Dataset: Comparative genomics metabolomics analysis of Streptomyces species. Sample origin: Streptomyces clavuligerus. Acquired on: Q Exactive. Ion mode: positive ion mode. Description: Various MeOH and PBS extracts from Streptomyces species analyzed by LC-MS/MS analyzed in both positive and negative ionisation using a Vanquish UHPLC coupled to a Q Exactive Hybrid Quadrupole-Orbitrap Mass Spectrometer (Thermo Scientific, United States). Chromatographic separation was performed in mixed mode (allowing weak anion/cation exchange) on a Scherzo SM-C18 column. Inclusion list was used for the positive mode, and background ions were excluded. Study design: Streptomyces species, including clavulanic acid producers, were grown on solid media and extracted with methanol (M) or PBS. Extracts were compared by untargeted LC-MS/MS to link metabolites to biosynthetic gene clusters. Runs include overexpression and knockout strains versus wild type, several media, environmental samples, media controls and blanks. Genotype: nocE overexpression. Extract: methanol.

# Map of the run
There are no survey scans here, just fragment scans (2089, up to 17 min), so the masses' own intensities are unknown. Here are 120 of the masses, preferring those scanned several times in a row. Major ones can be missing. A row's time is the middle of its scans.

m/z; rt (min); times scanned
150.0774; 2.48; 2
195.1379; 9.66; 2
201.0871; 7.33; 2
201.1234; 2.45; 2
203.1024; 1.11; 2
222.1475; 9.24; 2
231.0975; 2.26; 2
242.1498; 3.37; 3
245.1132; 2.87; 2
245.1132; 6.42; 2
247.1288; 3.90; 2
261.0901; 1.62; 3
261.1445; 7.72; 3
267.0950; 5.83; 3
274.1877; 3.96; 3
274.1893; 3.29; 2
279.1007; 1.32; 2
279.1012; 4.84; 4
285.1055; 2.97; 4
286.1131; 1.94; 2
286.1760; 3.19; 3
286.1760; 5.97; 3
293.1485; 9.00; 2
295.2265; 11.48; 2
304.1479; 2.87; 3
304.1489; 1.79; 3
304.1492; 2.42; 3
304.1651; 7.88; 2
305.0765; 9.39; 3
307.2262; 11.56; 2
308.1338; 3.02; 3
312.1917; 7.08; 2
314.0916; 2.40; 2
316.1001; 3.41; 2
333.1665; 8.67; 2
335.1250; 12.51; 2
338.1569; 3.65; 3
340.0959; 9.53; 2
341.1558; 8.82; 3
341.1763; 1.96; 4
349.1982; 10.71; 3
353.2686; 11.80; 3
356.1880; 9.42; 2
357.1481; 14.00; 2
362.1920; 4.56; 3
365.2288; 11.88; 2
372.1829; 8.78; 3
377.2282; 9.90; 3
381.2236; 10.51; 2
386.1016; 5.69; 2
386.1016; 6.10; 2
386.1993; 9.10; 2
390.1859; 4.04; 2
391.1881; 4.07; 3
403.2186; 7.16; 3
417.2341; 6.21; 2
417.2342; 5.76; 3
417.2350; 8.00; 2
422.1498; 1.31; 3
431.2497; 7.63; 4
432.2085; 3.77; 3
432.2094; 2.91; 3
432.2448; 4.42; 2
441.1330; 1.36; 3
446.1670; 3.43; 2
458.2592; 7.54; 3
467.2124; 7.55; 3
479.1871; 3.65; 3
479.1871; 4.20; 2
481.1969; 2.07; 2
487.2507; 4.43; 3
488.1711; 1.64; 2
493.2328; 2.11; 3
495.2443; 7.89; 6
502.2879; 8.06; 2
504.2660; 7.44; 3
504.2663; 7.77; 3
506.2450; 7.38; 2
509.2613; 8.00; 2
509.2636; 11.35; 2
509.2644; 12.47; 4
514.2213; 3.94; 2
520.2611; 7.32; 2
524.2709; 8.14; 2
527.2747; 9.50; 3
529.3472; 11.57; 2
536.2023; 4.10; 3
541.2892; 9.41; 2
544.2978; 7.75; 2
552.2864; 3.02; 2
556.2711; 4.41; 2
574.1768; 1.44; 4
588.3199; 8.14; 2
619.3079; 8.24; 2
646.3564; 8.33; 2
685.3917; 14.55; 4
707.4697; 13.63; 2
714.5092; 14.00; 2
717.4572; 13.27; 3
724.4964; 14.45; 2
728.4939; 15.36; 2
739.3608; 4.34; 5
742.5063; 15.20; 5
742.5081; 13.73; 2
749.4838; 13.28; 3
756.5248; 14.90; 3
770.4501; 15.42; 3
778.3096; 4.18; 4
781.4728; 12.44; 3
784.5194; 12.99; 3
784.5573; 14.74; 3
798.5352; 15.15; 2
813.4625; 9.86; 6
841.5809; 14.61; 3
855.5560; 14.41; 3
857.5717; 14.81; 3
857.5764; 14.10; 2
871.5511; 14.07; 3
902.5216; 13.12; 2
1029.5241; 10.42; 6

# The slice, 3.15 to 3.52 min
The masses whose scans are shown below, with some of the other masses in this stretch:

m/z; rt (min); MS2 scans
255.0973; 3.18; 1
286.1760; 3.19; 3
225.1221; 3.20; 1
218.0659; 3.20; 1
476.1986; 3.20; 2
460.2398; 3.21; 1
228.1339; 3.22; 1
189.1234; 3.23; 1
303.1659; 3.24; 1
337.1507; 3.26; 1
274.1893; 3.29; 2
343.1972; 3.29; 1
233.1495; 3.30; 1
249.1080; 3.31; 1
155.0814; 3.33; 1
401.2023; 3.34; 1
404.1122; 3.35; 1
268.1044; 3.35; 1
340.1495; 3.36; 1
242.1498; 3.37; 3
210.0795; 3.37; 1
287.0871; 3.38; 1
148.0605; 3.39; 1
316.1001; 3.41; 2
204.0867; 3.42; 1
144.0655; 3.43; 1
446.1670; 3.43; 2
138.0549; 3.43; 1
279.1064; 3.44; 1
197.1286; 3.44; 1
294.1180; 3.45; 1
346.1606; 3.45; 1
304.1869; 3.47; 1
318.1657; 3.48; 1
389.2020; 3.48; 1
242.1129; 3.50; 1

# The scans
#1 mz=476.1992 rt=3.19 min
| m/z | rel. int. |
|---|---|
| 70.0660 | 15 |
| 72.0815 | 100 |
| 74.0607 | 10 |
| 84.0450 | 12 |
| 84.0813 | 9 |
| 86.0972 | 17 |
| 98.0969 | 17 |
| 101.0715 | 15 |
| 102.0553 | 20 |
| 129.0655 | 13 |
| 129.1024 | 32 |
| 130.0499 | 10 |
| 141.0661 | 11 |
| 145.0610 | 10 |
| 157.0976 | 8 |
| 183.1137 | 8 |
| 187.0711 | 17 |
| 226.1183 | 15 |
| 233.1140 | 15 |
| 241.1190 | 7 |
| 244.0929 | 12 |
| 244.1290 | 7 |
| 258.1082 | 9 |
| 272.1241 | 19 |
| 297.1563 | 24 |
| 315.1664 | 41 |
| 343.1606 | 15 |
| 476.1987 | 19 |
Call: Ion C18H30N5O10+, likely [M+H]+ of C18H29N5O10; structure open.
Peaks: 476.1987: C18H30N5O10+ (precursor); 343.1606: C13H27O10+ loss of C5H3N5; 297.1563: C13H21N4O4+ loss of C5H9NO6; 272.1241: C11H18N3O5+; 258.1082: C10H16N3O5+; 244.1290: C10H18N3O4+; 244.0929: C9H14N3O5+; 241.1190: C11H17N2O4+; 233.1140: C9H17N2O5+; 226.1183: C10H16N3O3+; 187.0711: C7H11N2O4+; 183.1137: C9H15N2O2+; 157.0976: C7H13N2O2+; 145.0610: C5H9N2O3+; 141.0661: C6H9N2O2+; 130.0499: C5H8NO3+; 129.1024: C6H13N2O+; 129.0655: C5H9N2O2+; 102.0553: C4H8NO2+; 101.0715: C4H9N2O+; 98.0969: C6H12N+; 86.0972: C5H12N+; 84.0813: C5H10N+; 84.0450: C4H6NO+; 74.0607: C3H8NO+; 72.0815: C4H10N+; 70.0660: C4H8N+

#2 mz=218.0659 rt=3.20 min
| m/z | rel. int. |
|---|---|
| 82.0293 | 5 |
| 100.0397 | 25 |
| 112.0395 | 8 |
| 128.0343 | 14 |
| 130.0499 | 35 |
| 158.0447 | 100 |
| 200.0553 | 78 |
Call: Ion C8H12NO6+, likely [M+H]+ of C8H11NO6; structure open. Likely class: Carboxylic acids and derivatives.
Peaks: 200.0553: C8H10NO5+ loss of H2O; 158.0447: C6H8NO4+ loss of C2H4O2; 130.0499: C5H8NO3+ loss of C3H4O3; 128.0343: C5H6NO3+ loss of C3H6O3; 112.0395: C5H6NO2+ loss of C3H6O4; 100.0397: C4H6NO2+ loss of C4H6O4; 82.0293: C4H4NO+ loss of C4H8O5

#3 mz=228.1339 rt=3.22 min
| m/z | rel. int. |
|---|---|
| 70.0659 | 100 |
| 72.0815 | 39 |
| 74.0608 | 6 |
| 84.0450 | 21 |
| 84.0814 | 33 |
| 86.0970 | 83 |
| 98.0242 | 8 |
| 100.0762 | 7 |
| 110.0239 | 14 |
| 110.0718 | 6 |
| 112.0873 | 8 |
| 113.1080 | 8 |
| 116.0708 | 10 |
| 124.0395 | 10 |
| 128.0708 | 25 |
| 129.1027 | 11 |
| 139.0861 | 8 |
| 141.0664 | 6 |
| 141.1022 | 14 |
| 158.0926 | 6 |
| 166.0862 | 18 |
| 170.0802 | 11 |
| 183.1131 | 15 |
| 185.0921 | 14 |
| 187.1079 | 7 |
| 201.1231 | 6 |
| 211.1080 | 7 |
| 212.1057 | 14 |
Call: Ion formula probably C10H18N3O3+.
Peaks: 211.1080: C10H15N2O3+ loss of NH3; 201.1231: C9H17N2O3+ loss of HCN; 187.1079: C8H15N2O3+ loss of C2H3N; 185.0921: C8H13N2O3+ loss of C2H5N; 183.1131: C9H15N2O2+ loss of CH3NO; 166.0862: C9H12NO2+ loss of CH6N2O; 158.0926: C6H12N3O2+ loss of C4H6O; 141.1022: C7H13N2O+ loss of C3H5NO2; 141.0664: C6H9N2O2+ loss of C4H9NO; 139.0861: C7H11N2O+ loss of C3H7NO2; 129.1027: C6H13N2O+ loss of C4H5NO2; 128.0708: C6H10NO2+ loss of C4H8N2O; 124.0395: C6H6NO2+ loss of C4H12N2O; 116.0708: C5H10NO2+ loss of C5H8N2O; 113.1080: C6H13N2+ loss of C4H5NO3; 112.0873: C5H10N3+ loss of C5H8O3; 110.0718: C5H8N3+ loss of C5H10O3; 110.0239: C5H4NO2+ loss of C5H14N2O; 100.0762: C5H10NO+ loss of C5H8N2O2; 98.0242: C4H4NO2+ loss of C6H14N2O; 86.0970: C5H12N+ loss of C5H6N2O3; 84.0814: C5H10N+ loss of C5H8N2O3; 84.0450: C4H6NO+ loss of C6H12N2O2; 74.0608: C3H8NO+ loss of C7H10N2O2; 72.0815: C4H10N+ loss of C6H8N2O3; 70.0659: C4H8N+ loss of C6H10N2O3

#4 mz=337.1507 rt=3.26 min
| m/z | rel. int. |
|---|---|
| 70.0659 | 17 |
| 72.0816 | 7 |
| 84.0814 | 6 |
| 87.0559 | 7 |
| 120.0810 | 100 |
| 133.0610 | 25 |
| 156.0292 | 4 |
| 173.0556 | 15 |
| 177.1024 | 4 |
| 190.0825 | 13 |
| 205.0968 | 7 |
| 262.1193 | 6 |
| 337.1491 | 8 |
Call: Ion C15H21N4O5+, likely [M+H]+ of C15H20N4O5; structure open.
Peaks: 337.1491: C15H21N4O5+ (precursor); 262.1193: C13H16N3O3+ loss of C2H5NO2; 205.0968: C11H13N2O2+ loss of C4H8N2O3; 190.0825: C6H12N3O4+ loss of C9H9NO; 177.1024: C10H13N2O+ loss of C5H8N2O4; 173.0556: C6H9N2O4+ loss of C9H12N2O; 156.0292: C6H6NO4+ loss of C9H15N3O; 133.0610: C4H9N2O3+; 120.0810: C8H10N+; 87.0559: C3H7N2O+; 84.0814: C5H10N+; 72.0816: C4H10N+; 70.0659: C4H8N+

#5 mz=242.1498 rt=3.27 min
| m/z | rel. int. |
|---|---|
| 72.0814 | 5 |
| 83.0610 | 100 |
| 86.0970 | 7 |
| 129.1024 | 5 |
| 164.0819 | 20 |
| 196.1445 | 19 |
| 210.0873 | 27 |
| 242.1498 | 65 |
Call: The ion is C11H20N3O3+.
Peaks: 242.1498: C11H20N3O3+ (precursor); 196.1445: C10H18N3O+ loss of CH2O2; 164.0819: C8H10N3O+; 129.1024: C6H13N2O+ loss of C5H7NO2; 86.0970: C5H12N+ loss of C6H8N2O3; 83.0610: C4H7N2+ loss of C7H13NO3; 72.0814: C4H10N+ loss of C7H10N2O3
Candidates, with the chance of each: 8% Gln-Leu, CC(C)CC(NC(=O)C(N)CCC(N)=O)C(=O)O as [M+H-H2O]+; 6% CC(C)CC1NC(=O)C(CCC(N)=O)NC1=O as [M+H]+; 3% Gln-Ile, CCC(C)C(NC(=O)C(N)CCC(N)=O)C(=O)O as [M+H-H2O]+; 83% not listed

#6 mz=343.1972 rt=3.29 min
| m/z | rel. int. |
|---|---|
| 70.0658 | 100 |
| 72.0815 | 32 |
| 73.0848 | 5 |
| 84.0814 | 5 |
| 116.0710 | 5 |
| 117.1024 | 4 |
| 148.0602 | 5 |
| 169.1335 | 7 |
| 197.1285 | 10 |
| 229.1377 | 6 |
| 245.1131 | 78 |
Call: Ion C15H27N4O5+, likely [M+H]+ of C15H26N4O5; structure open.
Peaks: 245.1131: C10H17N2O5+ loss of C5H10N2; 197.1285: C10H17N2O2+ loss of C5H10N2O3; 169.1335: C9H17N2O+ loss of C6H10N2O4; 148.0602: C5H10NO4+ loss of C10H17N3O; 117.1024: C5H13N2O+; 116.0710: C5H10NO2+; 84.0814: C5H10N+; 72.0815: C4H10N+; 70.0658: C4H8N+

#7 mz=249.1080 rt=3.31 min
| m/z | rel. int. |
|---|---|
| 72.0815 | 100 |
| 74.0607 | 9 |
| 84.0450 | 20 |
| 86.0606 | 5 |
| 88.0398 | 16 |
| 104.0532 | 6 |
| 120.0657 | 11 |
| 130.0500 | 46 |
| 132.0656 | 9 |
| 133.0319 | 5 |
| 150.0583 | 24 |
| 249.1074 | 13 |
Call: Ion C9H17N2O6+, likely [M+H]+ of C9H16N2O6; structure open. Likely class: Carboxylic acids and derivatives.
Peaks: 249.1074: C9H17N2O6+ (precursor); 132.0656: C5H10NO3+ loss of C4H7NO3; 130.0500: C5H8NO3+ loss of C4H9NO3; 120.0657: C4H10NO3+ loss of C5H7NO3; 88.0398: C3H6NO2+ loss of C6H11NO4; 86.0606: C4H8NO+ loss of C5H9NO5; 84.0450: C4H6NO+ loss of C5H11NO5; 74.0607: C3H8NO+ loss of C6H9NO5; 72.0815: C4H10N+ loss of C5H7NO6
Candidates for C9H16N2O6 [M+H]+, with the chance of each: 8% Thr-Glu, CC(O)C(N)C(=O)NC(CCC(=O)O)C(=O)O; 8% gamma-glutamylthreonine, CC(O)C(NC(=O)CCC(N)C(=O)O)C(=O)O; 4% CC(=O)NC(CNC(C(=O)O)C(C)O)C(=O)O (in silico); 3% CC(NCC(=O)NC(C(=O)O)C(C)O)C(=O)O (in silico); 77% not listed

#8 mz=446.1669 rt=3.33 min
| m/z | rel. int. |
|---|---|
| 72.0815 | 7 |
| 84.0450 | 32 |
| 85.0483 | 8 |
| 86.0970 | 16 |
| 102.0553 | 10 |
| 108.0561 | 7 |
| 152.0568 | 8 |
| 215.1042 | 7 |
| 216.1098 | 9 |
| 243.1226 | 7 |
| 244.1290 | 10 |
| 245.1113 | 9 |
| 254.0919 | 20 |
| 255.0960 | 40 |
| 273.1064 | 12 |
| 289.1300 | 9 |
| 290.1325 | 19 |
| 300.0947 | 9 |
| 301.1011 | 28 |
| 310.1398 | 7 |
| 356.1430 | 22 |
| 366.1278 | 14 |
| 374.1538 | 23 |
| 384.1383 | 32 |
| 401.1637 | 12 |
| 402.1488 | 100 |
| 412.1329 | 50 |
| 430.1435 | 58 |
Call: By mass alone: 108.0561 C5H6N3+, 102.0553 C4H8NO2+, 86.0970 C5H12N+, 84.0450 C4H6NO+. Possible markers: 86.0970 (leucine or isoleucine immonium), 84.0450 (glutamate or glutamine fragment). Formula: undetermined. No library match.

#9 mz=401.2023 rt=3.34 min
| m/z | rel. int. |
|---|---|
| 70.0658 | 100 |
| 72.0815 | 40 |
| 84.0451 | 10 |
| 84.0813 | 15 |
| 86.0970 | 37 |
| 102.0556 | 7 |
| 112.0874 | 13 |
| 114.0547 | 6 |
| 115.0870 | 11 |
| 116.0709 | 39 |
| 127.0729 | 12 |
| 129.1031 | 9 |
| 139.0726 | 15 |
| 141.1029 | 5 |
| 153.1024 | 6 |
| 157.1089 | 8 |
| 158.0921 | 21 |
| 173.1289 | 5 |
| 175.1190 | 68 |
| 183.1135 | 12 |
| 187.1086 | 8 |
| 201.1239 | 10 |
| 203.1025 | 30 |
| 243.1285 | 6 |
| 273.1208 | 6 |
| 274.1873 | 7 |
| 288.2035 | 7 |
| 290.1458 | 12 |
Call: Ion formula probably C17H29N4O7+.
Peaks: 273.1208: C10H17N4O5+ loss of C7H12O2; 203.1025: C8H15N2O4+ loss of C9H14N2O3; 201.1239: C9H17N2O3+; 187.1086: C8H15N2O3+; 183.1135: C9H15N2O2+; 175.1190: C6H15N4O2+; 173.1289: C8H17N2O2+; 158.0921: C6H12N3O2+; 157.1089: C6H13N4O+; 153.1024: C8H13N2O+; 141.1029: C7H13N2O+; 139.0726: C3H11N2O4+; 129.1031: C6H13N2O+; 116.0709: C5H10NO2+; 115.0870: C5H11N2O+; 114.0547: C5H8NO2+; 112.0874: C5H10N3+; 102.0556: C4H8NO2+; 86.0970: C5H12N+; 84.0813: C5H10N+; 84.0451: C4H6NO+; 72.0815: C4H10N+; 70.0658: C4H8N+

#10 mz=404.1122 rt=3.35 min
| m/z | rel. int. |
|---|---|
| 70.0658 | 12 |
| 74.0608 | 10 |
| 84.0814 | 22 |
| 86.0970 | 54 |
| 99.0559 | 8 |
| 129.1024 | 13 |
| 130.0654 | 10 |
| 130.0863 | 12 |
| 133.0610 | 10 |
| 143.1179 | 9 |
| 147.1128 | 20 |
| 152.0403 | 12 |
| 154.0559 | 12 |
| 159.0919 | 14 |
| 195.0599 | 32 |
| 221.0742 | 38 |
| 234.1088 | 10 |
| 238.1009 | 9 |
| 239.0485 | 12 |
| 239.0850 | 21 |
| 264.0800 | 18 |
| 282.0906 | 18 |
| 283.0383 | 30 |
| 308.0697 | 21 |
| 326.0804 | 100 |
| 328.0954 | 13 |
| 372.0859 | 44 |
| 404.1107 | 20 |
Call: Ion C15H22N3O8S+, likely [M+H]+ of C15H21N3O8S; structure open. This scan alone may not settle the call.
Peaks: 404.1107: C15H22N3O8S+ (precursor); 372.0859: C14H18N3O7S+ loss of CH4O; 326.0804: C13H16N3O5S+ loss of C2H6O3; 308.0697: C13H14N3O4S+; 283.0383: C11H11N2O5S+ loss of C4H11NO3; 282.0906: C12H16N3O3S+ loss of C3H6O5; 264.0800: C12H14N3O2S+ loss of C3H8O6; 239.0850: C11H15N2O2S+ loss of C4H7NO6; 239.0485: C10H11N2O3S+ loss of C5H11NO5; 238.1009: C11H16N3OS+ loss of C4H6O7; 234.1088: C8H16N3O5+ loss of C7H6O3S; 221.0742: C11H13N2OS+ loss of C4H9NO7; 195.0599: C9H11N2OS+; 159.0919: C10H11N2+; 154.0559: C7H10N2S+•; 152.0403: C7H8N2S+•; 147.1128: C6H15N2O2+; 143.1179: C7H15N2O+; 133.0610: C4H9N2O3+; 130.0863: C6H12NO2+; 130.0654: C9H8N+; 129.1024: C6H13N2O+; 99.0559: C4H7N2O+; 86.0970: C5H12N+; 84.0814: C5H10N+; 74.0608: C3H8NO+; 70.0658: C4H8N+
Candidates for C15H21N3O8S [M+H]+, with the chance of each: 36% COC1(NC(=O)CCCC(N)C(=O)O)C(=O)N2C(C(=O)O)=C(CO)CSC21; 64% not listed

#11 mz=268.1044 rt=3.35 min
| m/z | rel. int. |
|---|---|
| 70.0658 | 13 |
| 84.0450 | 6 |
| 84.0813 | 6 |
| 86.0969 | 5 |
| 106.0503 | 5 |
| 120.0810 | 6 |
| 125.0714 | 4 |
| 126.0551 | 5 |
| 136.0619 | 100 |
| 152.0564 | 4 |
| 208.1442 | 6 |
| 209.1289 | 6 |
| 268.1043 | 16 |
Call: Ion C10H14N5O4+, likely [M+H]+ of C10H13N5O4; structure open.
Peaks: 268.1043: C10H14N5O4+ (precursor); 152.0564: C5H6N5O+ loss of C5H8O3; 136.0619: C5H6N5+ loss of C5H8O4; 126.0551: C6H8NO2+ loss of C4H6N4O2; 125.0714: C6H9N2O+ loss of C4H5N3O3; 120.0810: C8H10N+ loss of C2H4N4O4; 106.0503: C3H8NO3+ loss of C7H6N4O; 84.0813: C5H10N+ loss of C5H4N4O4; 84.0450: C4H6NO+ loss of C6H8N4O3; 70.0658: C4H8N+ loss of C6H6N4O4

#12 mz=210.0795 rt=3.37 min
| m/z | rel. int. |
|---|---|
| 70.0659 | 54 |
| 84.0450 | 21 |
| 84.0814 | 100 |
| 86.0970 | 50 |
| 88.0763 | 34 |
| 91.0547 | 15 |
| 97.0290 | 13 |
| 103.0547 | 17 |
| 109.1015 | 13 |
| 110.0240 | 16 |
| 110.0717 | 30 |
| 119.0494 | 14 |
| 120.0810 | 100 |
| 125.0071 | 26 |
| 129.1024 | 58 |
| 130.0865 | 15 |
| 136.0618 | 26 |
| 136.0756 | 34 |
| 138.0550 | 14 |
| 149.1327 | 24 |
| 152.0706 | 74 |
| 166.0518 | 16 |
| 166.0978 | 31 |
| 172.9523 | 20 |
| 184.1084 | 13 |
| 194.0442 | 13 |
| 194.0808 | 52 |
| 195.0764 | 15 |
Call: Ion formula probably C7H16NO4S+. This scan alone may not settle the call.

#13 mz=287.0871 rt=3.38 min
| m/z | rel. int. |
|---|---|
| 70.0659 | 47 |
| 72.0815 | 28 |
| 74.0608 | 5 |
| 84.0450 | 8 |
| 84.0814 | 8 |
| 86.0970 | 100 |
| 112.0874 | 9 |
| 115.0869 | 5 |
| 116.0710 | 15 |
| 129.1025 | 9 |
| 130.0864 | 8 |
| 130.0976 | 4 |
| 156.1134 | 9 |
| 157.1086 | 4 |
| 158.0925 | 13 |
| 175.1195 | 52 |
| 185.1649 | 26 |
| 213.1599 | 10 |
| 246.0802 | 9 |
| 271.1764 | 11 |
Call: The ion is C11H15N2O7+. This scan alone may not settle the call.
Peaks: 130.0864: C6H12NO2+ loss of C5H3NO5; 116.0710: C5H10NO2+ loss of C6H5NO5; 115.0869: C5H11N2O+ loss of C6H4O6; 86.0970: C5H12N+; 84.0814: C5H10N+; 84.0450: C4H6NO+; 74.0608: C3H8NO+; 72.0815: C4H10N+; 70.0659: C4H8N+

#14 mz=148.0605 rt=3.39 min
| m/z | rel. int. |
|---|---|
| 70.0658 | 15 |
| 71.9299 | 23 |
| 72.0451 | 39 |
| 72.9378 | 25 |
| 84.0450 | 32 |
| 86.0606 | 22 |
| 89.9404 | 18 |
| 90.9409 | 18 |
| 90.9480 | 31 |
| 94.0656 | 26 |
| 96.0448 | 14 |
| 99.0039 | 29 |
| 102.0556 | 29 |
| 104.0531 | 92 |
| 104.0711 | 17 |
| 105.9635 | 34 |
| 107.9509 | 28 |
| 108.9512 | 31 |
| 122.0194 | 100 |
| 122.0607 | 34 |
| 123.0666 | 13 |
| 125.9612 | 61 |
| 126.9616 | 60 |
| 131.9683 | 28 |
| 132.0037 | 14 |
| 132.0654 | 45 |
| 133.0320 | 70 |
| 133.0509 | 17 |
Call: Ion formula probably C5H10NO4+. Some main peaks are unassigned, so the spectrum may be mixed.

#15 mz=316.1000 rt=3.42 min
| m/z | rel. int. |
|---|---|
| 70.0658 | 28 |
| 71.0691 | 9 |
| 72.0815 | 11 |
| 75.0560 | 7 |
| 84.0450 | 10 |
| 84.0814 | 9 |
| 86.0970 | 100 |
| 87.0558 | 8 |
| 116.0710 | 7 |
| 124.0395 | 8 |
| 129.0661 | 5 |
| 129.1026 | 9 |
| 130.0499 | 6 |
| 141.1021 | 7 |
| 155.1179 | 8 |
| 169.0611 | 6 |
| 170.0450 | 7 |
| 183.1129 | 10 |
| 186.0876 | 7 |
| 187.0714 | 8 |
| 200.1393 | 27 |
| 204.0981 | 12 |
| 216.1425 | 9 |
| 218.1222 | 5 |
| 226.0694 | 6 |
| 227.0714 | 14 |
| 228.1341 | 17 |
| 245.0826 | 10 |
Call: Likely N-Acetylmuramic Acid, CC(=O)NC1C(O)OC(CO)C(O)C1OC(C)C(=O)O or a close isomer (C11H19NO8, [M+Na]+). This scan alone may not settle the call.
Peaks: 226.0694: C8H13NNaO5+ loss of C3H6O3; 170.0450: C7H8NO4+; 130.0499: C5H8NO3+ loss of C6H11NaO5; 124.0395: C6H6NO2+; 116.0710: C5H10NO2+; 86.0970: C5H12N+; 84.0814: C5H10N+; 84.0450: C4H6NO+; 72.0815: C4H10N+; 70.0658: C4H8N+
Candidates for C11H19NO8 [M+Na]+, with the chance of each: 40% N-Acetylmuramic Acid, CC(=O)NC1C(O)OC(CO)C(O)C1OC(C)C(=O)O; 60% not listed

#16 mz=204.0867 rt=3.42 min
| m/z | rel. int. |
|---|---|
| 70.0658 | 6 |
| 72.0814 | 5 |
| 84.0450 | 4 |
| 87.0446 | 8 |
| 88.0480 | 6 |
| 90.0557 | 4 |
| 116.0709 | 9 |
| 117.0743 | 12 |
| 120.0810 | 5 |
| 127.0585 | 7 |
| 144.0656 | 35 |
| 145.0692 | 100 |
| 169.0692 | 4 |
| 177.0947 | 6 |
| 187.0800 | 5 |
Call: Ion C8H14NO5+, likely [M+H]+ of C8H13NO5; structure open. Some main peaks are unassigned, so the spectrum may be mixed.

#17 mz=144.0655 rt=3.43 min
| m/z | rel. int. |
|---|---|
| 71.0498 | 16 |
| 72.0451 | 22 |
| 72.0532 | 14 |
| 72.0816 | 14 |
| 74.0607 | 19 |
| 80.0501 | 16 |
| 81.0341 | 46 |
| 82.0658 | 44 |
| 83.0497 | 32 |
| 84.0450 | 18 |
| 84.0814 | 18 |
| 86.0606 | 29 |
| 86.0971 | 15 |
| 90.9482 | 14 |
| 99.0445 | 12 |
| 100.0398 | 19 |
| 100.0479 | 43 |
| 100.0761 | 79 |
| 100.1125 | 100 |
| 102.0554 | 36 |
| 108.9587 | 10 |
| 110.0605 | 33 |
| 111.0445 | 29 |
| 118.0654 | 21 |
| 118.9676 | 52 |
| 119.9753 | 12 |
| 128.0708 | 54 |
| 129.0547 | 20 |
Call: The ion is C6H10NO3+.
Peaks: 102.0554: C4H8NO2+ loss of C2H2O; 100.0761: C5H10NO+ loss of CO2; 100.0398: C4H6NO2+ loss of C2H4O; 99.0445: C5H7O2+ loss of CH3NO; 86.0606: C4H8NO+ loss of C2H2O2; 84.0450: C4H6NO+ loss of C2H4O2; 83.0497: C5H7O+ loss of CH3NO2; 82.0658: C5H8N+ loss of CH2O3; 81.0341: C5H5O+ loss of CH5NO2; 80.0501: C5H6N+ loss of CH2O2 + H2O; 74.0607: C3H8NO+ loss of C3H2O2; 72.0816: C4H10N+ loss of C2O3; 72.0451: C3H6NO+ loss of C3H4O2; 71.0498: C4H7O+ loss of C2H3NO2

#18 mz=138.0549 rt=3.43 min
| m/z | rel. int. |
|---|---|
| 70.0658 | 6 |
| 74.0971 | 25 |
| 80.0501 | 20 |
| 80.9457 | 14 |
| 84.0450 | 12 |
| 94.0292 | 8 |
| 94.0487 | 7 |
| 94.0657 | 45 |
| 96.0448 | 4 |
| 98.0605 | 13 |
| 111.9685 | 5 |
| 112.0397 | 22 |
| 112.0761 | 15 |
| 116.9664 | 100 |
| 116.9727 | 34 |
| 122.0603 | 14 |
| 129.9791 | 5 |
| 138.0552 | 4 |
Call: The ion is C7H8NO2+. Some main peaks are unassigned, so the spectrum may be mixed.

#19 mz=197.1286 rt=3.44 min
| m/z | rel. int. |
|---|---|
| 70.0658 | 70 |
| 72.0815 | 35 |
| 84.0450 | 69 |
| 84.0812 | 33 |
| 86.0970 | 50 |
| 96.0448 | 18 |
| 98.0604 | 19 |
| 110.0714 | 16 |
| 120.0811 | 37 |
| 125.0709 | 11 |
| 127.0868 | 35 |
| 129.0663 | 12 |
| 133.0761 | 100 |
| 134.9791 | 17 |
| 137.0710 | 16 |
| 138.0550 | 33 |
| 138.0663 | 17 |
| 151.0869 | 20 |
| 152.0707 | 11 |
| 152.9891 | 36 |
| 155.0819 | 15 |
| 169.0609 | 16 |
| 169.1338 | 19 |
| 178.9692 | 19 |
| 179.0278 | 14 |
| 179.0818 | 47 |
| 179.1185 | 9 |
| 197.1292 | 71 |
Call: The ion is C10H17N2O2+.
Peaks: 197.1292: C10H17N2O2+ (precursor); 179.1185: C10H15N2O+ loss of H2O; 169.1338: C9H17N2O+ loss of CO; 155.0819: C7H11N2O2+ loss of C3H6; 152.0707: C8H10NO2+ loss of C2H7N; 151.0869: C8H11N2O+ loss of C2H6O; 138.0550: C7H8NO2+ loss of C3H9N; 137.0710: C7H9N2O+ loss of C3H8O; 133.0761: C8H9N2+; 129.0663: C5H9N2O2+ loss of C5H8; 127.0868: C6H11N2O+ loss of C4H6O; 125.0709: C6H9N2O+ loss of C4H8O; 120.0811: C8H10N+ loss of C2H7NO2; 98.0604: C5H8NO+ loss of C5H9NO; 96.0448: C5H6NO+ loss of C5H11NO; 86.0970: C5H12N+ loss of C5H5NO2; 84.0812: C5H10N+ loss of C5H7NO2; 84.0450: C4H6NO+ loss of C6H11NO; 72.0815: C4H10N+ loss of C6H7NO2; 70.0658: C4H8N+ loss of C6H9NO2
Candidates for C10H16N2O2 [M+H]+, with the chance of each: 17% Fasoracetam, O=C1CCC(C(=O)N2CCCCC2)N1; 83% not listed

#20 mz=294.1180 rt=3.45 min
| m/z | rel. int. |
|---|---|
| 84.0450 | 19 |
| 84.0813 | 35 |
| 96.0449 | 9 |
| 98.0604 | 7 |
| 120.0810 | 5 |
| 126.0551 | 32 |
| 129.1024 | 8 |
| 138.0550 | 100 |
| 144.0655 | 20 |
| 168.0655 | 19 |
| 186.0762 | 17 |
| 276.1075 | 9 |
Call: Appears at about the same time as scan 15, and the two masses fit one molecule, C11H19NO8, as [M+Na]+ there and [M+H]+ here. [M+H]+, C11H19NO8, CC(=O)NC1C(O)OC(CO)C(O)C1OC(C)C(=O)O, N-Acetylmuramic Acid [level 2].
Peaks: 276.1075: C11H18NO7+ loss of H2O; 186.0762: C8H12NO4+ loss of C3H8O4; 168.0655: C8H10NO3+; 144.0655: C6H10NO3+ loss of C5H10O5; 138.0550: C7H8NO2+; 126.0551: C6H8NO2+ loss of C5H12O6; 98.0604: C5H8NO+ loss of C6H12O7; 96.0449: C5H6NO+ loss of C6H14O7; 84.0450: C4H6NO+

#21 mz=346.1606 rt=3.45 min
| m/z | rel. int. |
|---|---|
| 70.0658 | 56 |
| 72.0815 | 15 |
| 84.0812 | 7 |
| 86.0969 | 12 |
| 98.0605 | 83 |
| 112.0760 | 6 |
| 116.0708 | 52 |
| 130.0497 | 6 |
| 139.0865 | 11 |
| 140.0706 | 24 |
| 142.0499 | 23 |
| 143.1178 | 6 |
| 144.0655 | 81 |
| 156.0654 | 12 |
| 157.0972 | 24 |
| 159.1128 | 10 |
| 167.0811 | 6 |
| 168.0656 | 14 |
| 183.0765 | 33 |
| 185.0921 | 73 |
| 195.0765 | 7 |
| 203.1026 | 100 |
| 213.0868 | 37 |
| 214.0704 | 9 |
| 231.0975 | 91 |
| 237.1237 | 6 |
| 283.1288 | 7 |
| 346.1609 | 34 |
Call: Ion C14H24N3O7+, likely [M+H]+ of C14H23N3O7; structure open. Likely class: Carboxylic acids and derivatives.
Peaks: 346.1609: C14H24N3O7+ (precursor); 283.1288: C13H19N2O5+ loss of CH5NO2; 237.1237: C12H17N2O3+ loss of C2H7NO4; 231.0975: C9H15N2O5+ loss of C5H9NO2; 213.0868: C9H13N2O4+ loss of C5H11NO3; 203.1026: C8H15N2O4+ loss of C6H9NO3; 195.0765: C9H11N2O3+ loss of C5H13NO4; 185.0921: C8H13N2O3+ loss of C6H11NO4; 183.0765: C8H11N2O3+ loss of C6H13NO4; 168.0656: C8H10NO3+ loss of C6H14N2O4; 167.0811: C8H11N2O2+ loss of C6H13NO5; 159.1128: C7H15N2O2+ loss of C7H9NO5; 157.0972: C7H13N2O2+ loss of C7H11NO5; 156.0654: C7H10NO3+ loss of C7H14N2O4; 144.0655: C6H10NO3+; 143.1178: C7H15N2O+; 142.0499: C6H8NO3+; 140.0706: C7H10NO2+; 139.0865: C7H11N2O+; 130.0497: C5H8NO3+; 116.0708: C5H10NO2+; 112.0760: C6H10NO+; 98.0605: C5H8NO+; 86.0969: C5H12N+; 84.0812: C5H10N+; 72.0815: C4H10N+; 70.0658: C4H8N+
Candidates for C14H23N3O7 [M+H]+, with the chance of each: 15% C=C(C)C(NC(=O)C(CO)NC(=O)CCCC(N)C(=O)O)C(=O)O; 85% not listed

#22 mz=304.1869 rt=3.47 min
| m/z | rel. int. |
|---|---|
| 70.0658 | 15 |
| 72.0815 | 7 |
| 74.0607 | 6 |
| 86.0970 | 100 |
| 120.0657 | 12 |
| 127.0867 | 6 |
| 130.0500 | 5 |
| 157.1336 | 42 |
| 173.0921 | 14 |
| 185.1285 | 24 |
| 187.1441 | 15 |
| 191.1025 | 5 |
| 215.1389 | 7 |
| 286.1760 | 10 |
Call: Ion C13H26N3O5+, likely [M+H]+ of C13H25N3O5; structure open.
Peaks: 286.1760: C13H24N3O4+ loss of H2O; 215.1389: C10H19N2O3+ loss of C3H7NO2; 191.1025: C7H15N2O4+ loss of C6H11NO; 187.1441: C9H19N2O2+ loss of C4H7NO3; 185.1285: C9H17N2O2+ loss of C4H9NO3; 173.0921: C7H13N2O3+ loss of C6H13NO2; 157.1336: C8H17N2O+ loss of C5H9NO4; 130.0500: C5H8NO3+ loss of C8H18N2O2; 127.0867: C6H11N2O+ loss of C7H15NO4; 120.0657: C4H10NO3+ loss of C9H16N2O2; 86.0970: C5H12N+; 74.0607: C3H8NO+; 72.0815: C4H10N+; 70.0658: C4H8N+
Candidates for C13H25N3O5 [M+H]+, with the chance of each: 24% Ile-Ala-Thr, CCC(C)C(N)C(=O)NC(C)C(=O)NC(C(=O)O)C(C)O; 6% Leu-Ala-Thr, CC(C)CC(N)C(=O)NC(C)C(=O)NC(C(=O)O)C(C)O; 70% not listed

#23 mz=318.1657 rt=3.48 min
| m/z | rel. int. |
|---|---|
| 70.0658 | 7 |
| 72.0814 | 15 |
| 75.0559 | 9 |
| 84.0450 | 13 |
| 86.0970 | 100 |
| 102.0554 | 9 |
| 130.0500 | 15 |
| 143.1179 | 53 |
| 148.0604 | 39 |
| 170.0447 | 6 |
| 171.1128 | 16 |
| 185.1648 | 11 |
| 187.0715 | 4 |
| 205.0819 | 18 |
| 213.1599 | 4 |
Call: [M+H]+ of C13H23N3O6; a weak lead is Leu-Gly-Glu, CC(C)CC(N)C(=O)NCC(=O)NC(CCC(=O)O)C(=O)O or something close to it. Likely class: Polypeptides.
Peaks: 213.1599: C11H21N2O2+ loss of C2H3NO4; 205.0819: C7H13N2O5+ loss of C6H11NO; 187.0715: C7H11N2O4+ loss of C6H13NO2; 185.1648: C10H21N2O+ loss of C3H3NO5; 171.1128: C8H15N2O2+ loss of C5H9NO4; 170.0447: C7H8NO4+ loss of C6H16N2O2; 148.0604: C5H10NO4+ loss of C8H14N2O2; 143.1179: C7H15N2O+ loss of C6H9NO5; 130.0500: C5H8NO3+ loss of C8H16N2O3; 102.0554: C4H8NO2+; 86.0970: C5H12N+; 84.0450: C4H6NO+; 75.0559: C2H7N2O+; 72.0814: C4H10N+; 70.0658: C4H8N+

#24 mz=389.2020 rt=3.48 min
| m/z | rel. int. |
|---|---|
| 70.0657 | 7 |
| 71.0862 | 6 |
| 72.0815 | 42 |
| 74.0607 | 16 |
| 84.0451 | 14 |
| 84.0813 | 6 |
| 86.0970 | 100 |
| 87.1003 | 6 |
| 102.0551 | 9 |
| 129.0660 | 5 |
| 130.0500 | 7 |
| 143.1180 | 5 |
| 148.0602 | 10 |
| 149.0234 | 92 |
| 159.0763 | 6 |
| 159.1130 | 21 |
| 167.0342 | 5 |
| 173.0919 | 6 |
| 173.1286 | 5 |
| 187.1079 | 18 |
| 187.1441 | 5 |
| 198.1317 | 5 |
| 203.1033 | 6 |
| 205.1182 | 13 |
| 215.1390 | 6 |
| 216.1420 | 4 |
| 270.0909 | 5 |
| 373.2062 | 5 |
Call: By mass alone: 173.0919 C7H13N2O3+, 159.1130 C7H15N2O2+, 159.0763 C6H11N2O3+, 143.1180 C7H15N2O+, 130.0500 C5H8NO3+, 102.0551 C4H8NO2+, 86.0970 C5H12N+, 84.0813 C5H10N+, 84.0451 C4H6NO+, 74.0607 C3H8NO+, 72.0815 C4H10N+, 71.0862 C5H11+, 70.0657 C4H8N+. Possible markers: 86.0970 (leucine or isoleucine immonium). Formula: undetermined. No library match.

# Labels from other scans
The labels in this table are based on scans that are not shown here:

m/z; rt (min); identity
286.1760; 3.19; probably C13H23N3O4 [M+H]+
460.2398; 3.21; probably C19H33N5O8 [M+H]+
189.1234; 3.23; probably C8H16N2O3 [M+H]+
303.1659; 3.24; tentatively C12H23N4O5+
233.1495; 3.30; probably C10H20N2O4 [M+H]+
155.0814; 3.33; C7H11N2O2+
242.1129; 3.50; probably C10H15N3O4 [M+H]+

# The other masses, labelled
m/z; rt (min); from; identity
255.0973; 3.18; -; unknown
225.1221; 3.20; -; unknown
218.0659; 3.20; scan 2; probably C8H11NO6 [M+H]+
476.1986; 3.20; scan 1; probably C18H29N5O10 [M+H]+
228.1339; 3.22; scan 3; tentatively C10H18N3O3+
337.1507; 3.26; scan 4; probably C15H20N4O5 [M+H]+
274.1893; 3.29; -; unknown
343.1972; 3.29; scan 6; probably C15H26N4O5 [M+H]+
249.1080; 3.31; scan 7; probably C9H16N2O6 [M+H]+
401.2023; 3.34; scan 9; tentatively C17H29N4O7+
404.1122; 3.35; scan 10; probably C15H21N3O8S [M+H]+
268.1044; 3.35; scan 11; probably C10H13N5O4 [M+H]+
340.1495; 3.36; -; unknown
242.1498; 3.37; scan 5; C11H20N3O3+
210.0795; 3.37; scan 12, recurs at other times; tentatively C7H16NO4S+ (perhaps background, or a peak's tail)
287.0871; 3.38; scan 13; probably C11H15N2O7+
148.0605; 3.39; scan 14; tentatively C5H10NO4+ (the spectrum may be mixed)
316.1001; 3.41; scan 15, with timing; probably [M+Na]+ of the molecule that gives 294.1180 (putatively N-Acetylmuramic Acid)
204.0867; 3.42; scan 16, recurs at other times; probably C8H13NO5 [M+H]+ (the spectrum may be mixed) (perhaps background, or a peak's tail)
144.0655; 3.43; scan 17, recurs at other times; C6H10NO3+ (perhaps background, or a peak's tail)
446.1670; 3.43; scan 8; unknown
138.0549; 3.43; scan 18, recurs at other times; probably C7H8NO2+ (the spectrum may be mixed) (perhaps background, or a peak's tail)
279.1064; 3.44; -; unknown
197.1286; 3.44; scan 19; C10H17N2O2+
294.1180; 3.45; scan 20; putatively N-Acetylmuramic Acid, C11H19NO8 [M+H]+
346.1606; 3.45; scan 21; probably C14H23N3O7 [M+H]+
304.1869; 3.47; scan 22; probably C13H25N3O5 [M+H]+
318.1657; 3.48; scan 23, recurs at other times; tentatively Leu-Gly-Glu or an isomer, C13H23N3O6 [M+H]+ (perhaps background, or a peak's tail)
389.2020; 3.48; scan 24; unknown

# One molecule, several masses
- At 3.45 min, 2 masses probably come from one molecule, putatively N-Acetylmuramic Acid (C11H19NO8): 294.1180 [M+H]+ and 316.1001 [M+Na]+.